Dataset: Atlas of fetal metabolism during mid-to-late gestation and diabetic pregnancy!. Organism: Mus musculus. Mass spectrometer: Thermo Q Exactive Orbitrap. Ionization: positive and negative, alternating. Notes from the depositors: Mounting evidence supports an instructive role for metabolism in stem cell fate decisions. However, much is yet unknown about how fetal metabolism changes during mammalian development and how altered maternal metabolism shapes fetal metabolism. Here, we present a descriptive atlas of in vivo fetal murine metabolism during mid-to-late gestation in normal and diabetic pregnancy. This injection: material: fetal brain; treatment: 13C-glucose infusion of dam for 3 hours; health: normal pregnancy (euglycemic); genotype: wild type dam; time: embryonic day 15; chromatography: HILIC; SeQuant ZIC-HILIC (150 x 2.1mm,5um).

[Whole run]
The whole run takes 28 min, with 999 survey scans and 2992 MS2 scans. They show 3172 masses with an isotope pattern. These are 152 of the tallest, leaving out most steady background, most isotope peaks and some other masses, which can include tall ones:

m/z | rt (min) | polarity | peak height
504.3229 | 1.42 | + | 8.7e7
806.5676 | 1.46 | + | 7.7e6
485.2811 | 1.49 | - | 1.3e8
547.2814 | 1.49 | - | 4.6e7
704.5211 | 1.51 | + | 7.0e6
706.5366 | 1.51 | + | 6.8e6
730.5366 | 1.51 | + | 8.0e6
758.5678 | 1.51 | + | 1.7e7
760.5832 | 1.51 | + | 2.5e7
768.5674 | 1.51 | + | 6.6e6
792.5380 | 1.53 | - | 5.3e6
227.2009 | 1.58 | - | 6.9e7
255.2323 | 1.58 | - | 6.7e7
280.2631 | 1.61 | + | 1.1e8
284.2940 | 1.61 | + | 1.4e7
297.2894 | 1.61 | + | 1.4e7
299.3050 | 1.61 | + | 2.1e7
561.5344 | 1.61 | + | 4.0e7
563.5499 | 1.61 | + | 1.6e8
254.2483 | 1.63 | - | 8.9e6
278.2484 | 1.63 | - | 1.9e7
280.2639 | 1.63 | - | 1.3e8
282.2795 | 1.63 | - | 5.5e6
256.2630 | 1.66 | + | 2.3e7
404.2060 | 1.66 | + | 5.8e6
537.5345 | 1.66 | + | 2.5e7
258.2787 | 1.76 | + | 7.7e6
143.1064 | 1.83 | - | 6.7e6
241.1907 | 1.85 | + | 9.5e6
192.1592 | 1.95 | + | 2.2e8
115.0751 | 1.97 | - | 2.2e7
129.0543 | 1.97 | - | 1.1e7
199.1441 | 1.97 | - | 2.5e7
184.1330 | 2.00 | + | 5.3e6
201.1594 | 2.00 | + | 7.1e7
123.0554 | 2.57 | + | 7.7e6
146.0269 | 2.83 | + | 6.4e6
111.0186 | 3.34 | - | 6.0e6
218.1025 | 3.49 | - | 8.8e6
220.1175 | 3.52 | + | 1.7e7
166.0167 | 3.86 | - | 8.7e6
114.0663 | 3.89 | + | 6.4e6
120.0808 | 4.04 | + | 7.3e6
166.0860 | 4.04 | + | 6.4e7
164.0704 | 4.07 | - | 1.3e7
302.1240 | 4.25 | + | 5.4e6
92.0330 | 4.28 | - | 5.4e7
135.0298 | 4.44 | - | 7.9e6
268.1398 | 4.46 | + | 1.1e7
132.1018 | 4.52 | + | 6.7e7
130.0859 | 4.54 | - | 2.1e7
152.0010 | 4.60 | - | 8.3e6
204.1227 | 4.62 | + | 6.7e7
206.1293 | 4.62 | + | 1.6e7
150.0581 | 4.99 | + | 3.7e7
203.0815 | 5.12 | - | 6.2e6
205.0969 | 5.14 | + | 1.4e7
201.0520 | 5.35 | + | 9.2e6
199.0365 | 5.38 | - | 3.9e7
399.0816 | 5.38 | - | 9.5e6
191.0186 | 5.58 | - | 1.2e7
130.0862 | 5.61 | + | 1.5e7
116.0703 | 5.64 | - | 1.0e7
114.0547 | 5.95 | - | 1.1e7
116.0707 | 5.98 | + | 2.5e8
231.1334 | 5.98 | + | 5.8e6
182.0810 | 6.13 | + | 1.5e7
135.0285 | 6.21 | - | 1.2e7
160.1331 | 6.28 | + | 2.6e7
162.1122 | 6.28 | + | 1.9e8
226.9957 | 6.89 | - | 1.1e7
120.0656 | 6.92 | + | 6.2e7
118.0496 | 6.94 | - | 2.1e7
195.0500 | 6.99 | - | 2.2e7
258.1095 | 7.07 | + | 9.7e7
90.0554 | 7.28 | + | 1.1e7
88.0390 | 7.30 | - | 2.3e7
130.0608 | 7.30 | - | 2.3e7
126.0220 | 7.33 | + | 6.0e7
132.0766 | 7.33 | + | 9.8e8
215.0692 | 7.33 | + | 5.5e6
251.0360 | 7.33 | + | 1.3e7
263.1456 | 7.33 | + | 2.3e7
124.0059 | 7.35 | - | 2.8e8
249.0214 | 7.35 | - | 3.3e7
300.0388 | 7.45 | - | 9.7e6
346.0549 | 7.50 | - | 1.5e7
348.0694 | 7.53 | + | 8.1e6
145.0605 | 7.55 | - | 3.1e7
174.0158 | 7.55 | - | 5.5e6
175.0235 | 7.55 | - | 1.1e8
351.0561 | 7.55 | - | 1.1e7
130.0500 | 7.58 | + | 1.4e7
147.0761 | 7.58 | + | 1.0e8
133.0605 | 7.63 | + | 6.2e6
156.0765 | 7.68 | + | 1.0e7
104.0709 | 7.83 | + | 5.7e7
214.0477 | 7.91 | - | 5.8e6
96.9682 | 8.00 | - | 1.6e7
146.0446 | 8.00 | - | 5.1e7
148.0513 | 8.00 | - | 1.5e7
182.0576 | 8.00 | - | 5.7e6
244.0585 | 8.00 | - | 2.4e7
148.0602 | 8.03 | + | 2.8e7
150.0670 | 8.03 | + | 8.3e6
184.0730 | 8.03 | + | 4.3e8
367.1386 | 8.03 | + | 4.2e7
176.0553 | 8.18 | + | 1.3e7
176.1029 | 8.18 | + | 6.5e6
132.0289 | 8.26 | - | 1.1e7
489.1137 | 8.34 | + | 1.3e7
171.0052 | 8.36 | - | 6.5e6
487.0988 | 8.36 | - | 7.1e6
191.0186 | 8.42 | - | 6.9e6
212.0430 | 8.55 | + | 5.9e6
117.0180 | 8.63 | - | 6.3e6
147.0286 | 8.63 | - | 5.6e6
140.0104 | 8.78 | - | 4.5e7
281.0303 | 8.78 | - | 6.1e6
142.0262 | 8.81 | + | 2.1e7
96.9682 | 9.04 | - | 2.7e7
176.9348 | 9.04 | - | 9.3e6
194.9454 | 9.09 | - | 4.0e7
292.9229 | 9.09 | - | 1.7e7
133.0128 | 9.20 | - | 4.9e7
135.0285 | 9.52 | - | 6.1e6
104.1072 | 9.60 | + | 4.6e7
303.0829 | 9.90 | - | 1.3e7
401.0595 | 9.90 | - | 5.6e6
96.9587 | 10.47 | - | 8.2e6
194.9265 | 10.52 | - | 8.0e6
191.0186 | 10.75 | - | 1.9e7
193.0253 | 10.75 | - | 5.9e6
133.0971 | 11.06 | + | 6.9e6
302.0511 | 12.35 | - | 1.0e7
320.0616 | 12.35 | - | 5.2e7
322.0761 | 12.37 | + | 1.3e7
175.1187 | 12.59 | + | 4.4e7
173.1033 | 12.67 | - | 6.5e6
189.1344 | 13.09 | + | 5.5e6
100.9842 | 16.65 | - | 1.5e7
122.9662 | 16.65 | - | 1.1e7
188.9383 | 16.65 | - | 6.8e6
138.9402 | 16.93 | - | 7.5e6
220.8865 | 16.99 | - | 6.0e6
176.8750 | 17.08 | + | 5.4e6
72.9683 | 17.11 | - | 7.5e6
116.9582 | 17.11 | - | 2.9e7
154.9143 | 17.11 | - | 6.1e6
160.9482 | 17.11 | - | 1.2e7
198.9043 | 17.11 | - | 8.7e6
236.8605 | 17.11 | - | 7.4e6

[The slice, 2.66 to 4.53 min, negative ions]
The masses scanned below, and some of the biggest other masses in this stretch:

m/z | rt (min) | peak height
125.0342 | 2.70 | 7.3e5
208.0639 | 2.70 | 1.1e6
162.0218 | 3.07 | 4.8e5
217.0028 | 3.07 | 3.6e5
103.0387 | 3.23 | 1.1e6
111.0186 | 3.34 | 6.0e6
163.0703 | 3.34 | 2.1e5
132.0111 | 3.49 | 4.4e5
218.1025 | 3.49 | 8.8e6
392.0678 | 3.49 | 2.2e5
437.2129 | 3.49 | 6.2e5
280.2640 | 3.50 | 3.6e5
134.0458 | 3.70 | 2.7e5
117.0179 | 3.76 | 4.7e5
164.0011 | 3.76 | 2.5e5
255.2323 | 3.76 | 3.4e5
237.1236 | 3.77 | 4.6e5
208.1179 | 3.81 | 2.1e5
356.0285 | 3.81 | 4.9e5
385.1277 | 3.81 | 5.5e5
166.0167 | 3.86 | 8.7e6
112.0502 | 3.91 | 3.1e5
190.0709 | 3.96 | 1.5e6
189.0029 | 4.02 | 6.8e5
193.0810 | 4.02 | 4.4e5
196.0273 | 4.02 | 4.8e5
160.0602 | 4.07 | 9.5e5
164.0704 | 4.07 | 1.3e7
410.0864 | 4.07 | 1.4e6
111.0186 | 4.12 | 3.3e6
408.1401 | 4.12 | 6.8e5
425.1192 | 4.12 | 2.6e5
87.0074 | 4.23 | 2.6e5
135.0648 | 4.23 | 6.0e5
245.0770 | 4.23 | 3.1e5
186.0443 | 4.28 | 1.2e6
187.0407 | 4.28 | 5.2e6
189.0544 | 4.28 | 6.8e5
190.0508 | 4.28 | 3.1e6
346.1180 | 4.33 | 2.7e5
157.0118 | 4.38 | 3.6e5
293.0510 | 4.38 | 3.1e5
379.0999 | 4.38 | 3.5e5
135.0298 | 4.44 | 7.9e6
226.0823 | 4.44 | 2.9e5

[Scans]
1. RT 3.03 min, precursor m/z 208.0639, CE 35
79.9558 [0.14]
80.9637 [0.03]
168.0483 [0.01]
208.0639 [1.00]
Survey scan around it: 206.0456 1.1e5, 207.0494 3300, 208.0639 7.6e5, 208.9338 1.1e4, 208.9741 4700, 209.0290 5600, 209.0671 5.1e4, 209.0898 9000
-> Ion formula probably C7H14NO4S-.

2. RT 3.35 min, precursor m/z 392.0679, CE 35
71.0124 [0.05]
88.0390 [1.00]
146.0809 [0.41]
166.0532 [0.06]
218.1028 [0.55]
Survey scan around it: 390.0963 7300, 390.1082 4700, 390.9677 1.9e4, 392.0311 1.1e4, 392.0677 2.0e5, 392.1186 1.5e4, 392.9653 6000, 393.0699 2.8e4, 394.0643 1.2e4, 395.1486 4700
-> Formula: undetermined. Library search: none.

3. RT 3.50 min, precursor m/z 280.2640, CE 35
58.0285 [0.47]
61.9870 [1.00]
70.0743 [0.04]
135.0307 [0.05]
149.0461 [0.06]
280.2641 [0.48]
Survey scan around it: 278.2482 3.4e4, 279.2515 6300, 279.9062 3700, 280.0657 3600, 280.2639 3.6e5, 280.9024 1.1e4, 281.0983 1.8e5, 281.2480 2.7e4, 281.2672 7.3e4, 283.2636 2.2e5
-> Ion formula probably C18H34NO-. A better scan would help confirm this. Much of the strong signal is not assigned to this ion.

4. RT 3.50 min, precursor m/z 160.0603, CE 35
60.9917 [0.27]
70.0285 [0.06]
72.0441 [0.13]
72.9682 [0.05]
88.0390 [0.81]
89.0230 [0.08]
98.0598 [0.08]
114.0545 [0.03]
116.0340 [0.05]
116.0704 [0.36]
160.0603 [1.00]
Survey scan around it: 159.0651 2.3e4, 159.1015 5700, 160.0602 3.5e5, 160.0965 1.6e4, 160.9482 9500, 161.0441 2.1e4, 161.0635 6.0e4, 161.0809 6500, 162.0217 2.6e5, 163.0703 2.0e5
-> Composition C6H10NO4-; not identified further. A better scan would help confirm this.

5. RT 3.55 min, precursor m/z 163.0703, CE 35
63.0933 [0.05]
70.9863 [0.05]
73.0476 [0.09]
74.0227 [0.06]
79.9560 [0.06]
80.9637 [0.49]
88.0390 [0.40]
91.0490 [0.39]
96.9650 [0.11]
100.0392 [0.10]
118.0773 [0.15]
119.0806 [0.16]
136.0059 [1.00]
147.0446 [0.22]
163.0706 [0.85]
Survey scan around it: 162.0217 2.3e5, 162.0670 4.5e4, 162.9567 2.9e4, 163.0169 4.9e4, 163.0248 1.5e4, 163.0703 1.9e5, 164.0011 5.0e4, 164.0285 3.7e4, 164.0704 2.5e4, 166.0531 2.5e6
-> Neutral losses: CO2 to 119.0806, C2H5NO2 to 88.0390. Formula: undetermined. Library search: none.

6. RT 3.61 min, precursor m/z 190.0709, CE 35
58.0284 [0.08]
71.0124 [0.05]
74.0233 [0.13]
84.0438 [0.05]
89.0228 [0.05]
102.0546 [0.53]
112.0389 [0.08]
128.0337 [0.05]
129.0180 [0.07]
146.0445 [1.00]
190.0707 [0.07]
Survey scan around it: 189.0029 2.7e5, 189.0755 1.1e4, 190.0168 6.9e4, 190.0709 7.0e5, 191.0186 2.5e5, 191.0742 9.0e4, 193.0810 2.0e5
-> Ion formula probably C7H12NO5-. This spectrum alone may not be enough to confirm it.

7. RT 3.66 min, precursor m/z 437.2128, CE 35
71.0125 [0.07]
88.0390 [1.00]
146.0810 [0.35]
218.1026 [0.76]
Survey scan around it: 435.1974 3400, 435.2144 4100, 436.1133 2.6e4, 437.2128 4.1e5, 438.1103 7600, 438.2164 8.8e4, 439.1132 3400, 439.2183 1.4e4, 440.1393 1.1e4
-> Composition C18H33N2O10-; not identified further.

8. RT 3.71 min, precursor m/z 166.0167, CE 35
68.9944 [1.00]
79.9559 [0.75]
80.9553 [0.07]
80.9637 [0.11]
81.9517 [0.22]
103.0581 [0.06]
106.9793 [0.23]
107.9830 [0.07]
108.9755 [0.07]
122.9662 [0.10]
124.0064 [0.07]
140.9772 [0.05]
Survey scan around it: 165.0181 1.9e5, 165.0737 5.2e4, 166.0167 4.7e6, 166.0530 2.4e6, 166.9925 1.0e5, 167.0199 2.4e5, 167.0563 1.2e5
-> Likely inorganic or metal-containing ion.

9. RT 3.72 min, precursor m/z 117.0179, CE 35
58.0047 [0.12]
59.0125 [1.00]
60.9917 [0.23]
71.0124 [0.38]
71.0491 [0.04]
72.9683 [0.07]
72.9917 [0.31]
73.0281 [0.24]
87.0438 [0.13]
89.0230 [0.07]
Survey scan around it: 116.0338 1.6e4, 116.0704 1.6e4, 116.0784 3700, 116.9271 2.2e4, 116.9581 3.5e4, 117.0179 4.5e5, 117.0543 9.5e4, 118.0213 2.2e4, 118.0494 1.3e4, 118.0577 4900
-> Neutral losses: CO2 to 73.0281, CH2O2 to 71.0124. Formula: undetermined. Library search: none.

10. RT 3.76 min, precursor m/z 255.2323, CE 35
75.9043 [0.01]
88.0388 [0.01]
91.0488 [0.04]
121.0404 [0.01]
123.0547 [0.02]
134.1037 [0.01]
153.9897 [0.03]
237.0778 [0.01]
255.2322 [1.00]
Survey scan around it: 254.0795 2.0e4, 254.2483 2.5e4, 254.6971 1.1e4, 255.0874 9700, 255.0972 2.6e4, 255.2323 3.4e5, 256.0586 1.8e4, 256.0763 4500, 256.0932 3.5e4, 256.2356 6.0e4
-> Ion formula probably C16H31O2-.

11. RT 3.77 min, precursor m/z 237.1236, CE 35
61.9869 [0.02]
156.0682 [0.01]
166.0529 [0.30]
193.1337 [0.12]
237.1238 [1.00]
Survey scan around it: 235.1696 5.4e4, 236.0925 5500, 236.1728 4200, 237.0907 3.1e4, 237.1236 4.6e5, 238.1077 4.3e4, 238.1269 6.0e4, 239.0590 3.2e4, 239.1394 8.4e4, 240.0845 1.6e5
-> Ion formula probably C12H17N2O3-. A better scan would help confirm this.

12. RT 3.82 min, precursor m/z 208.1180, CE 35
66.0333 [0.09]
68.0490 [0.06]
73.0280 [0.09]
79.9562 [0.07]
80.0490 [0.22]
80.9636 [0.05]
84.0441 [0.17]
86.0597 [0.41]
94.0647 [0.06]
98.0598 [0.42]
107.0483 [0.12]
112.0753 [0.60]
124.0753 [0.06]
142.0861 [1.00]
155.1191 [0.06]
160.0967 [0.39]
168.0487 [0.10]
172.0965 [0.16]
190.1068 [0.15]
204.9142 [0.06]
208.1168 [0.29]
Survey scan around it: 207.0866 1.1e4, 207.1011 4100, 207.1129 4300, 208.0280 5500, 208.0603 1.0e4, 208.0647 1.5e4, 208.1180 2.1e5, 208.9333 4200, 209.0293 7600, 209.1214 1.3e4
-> Composition C8H18NO5-; not identified further.

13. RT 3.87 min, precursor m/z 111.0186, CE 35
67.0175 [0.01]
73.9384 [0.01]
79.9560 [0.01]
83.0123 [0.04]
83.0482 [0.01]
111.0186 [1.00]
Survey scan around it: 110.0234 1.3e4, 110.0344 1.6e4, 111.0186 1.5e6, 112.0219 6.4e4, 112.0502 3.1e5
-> Likely inorganic or metal-containing ion. A better scan would help confirm this.

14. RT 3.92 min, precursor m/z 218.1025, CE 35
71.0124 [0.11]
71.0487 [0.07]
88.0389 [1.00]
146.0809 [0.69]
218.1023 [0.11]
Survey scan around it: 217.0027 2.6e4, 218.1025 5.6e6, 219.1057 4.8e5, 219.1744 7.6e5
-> [M-H]- of C9H17NO5: pantothenic acid, CC(C)(CO)C(O)C(=O)NCCC(=O)O.

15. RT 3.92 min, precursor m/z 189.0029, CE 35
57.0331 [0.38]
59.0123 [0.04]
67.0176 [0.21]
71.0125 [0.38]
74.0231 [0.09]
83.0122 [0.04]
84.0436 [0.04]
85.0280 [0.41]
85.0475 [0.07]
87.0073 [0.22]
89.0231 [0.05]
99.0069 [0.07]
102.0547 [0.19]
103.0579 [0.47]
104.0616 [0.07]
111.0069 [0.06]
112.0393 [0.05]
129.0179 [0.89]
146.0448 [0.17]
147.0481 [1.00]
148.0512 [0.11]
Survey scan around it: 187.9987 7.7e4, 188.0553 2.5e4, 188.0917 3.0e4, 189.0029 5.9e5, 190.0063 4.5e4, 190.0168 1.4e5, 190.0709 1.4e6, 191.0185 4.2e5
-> Ion formula probably C6H5O7-. A better scan would help confirm this.

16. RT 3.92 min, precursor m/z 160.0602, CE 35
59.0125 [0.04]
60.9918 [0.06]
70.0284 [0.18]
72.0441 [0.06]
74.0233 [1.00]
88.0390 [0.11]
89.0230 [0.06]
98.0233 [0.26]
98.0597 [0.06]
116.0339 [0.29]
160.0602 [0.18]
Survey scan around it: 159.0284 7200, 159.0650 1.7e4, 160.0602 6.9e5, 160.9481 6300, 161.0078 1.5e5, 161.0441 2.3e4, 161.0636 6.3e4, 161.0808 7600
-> Likely N-acetyl-threonine, CC(=O)NC(C(=O)O)C(C)O (C6H11NO4, [M-H]-).

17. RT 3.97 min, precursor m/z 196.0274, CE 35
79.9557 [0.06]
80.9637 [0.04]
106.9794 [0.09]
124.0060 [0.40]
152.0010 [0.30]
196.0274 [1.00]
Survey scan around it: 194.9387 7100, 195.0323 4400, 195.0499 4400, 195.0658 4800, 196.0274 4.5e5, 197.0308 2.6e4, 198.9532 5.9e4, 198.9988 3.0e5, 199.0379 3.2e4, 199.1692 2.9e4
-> Ion C5H10NO5S-, likely [M-H]- of C5H11NO5S; structure open.

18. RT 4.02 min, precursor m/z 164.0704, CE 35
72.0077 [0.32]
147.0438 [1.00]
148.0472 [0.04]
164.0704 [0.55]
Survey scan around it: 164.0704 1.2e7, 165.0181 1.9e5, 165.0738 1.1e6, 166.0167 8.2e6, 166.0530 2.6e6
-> Composition C9H10NO2-; not identified further. A better scan would help confirm this.

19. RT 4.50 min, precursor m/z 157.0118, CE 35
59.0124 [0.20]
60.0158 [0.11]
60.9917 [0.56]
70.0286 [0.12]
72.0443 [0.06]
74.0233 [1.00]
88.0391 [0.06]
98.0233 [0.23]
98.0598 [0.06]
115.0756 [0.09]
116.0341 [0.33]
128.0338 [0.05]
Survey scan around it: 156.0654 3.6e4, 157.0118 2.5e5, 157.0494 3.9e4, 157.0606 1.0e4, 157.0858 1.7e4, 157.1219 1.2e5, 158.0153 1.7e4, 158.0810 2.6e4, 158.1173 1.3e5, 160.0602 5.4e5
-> Ion formula probably C4H6NaO5-. Another ion of the same compound would help confirm this. Much of the strong signal is not assigned to this ion.

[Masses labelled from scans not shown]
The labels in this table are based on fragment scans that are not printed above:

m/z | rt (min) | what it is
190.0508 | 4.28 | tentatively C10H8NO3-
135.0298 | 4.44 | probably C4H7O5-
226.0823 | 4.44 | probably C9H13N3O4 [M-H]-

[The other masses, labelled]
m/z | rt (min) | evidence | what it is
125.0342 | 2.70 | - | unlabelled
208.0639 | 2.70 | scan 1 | tentatively C7H14NO4S-
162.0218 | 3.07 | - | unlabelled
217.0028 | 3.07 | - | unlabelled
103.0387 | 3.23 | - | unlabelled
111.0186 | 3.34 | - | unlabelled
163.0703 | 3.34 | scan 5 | unlabelled
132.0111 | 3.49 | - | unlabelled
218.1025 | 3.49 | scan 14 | likely pantothenic acid, C9H17NO5 [M-H]-
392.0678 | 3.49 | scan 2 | unlabelled
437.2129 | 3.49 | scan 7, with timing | probably [2M-H]- of the molecule that gives 218.1025 (likely pantothenic acid)
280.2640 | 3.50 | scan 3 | tentatively C18H34NO- (the spectrum may be mixed)
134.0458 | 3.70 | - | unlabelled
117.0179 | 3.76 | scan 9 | unlabelled
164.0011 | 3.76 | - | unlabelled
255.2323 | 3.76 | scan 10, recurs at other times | tentatively C16H31O2- (perhaps background, or a peak's tail)
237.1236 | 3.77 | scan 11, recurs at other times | tentatively C12H17N2O3- (perhaps background, or a peak's tail)
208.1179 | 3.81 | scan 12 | probably C8H18NO5-
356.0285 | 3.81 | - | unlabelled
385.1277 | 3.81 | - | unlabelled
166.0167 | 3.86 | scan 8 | probably an inorganic or metal-containing ion
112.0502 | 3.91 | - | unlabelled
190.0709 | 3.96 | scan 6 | tentatively C7H12NO5-
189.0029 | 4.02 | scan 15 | tentatively C6H5O7-
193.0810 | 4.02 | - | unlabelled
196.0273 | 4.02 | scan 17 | probably C5H11NO5S [M-H]-
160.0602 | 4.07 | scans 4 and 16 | likely N-acetyl-threonine, C6H11NO4 [M-H]-
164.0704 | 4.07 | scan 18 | probably C9H10NO2-
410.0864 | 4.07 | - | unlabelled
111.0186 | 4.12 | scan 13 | probably an inorganic or metal-containing ion
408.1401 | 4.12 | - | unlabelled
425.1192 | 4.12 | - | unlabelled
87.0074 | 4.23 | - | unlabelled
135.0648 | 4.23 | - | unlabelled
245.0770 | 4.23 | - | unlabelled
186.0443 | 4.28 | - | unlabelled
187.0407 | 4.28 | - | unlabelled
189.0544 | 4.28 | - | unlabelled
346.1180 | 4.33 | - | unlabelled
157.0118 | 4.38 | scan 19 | tentatively C4H6NaO5- (the spectrum may be mixed)
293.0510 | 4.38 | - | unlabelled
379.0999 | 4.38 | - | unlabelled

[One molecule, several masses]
- At 3.49 min, 2 masses probably come from one molecule, likely pantothenic acid (C9H17NO5): 218.1025 [M-H]- and 437.2129 [2M-H]-.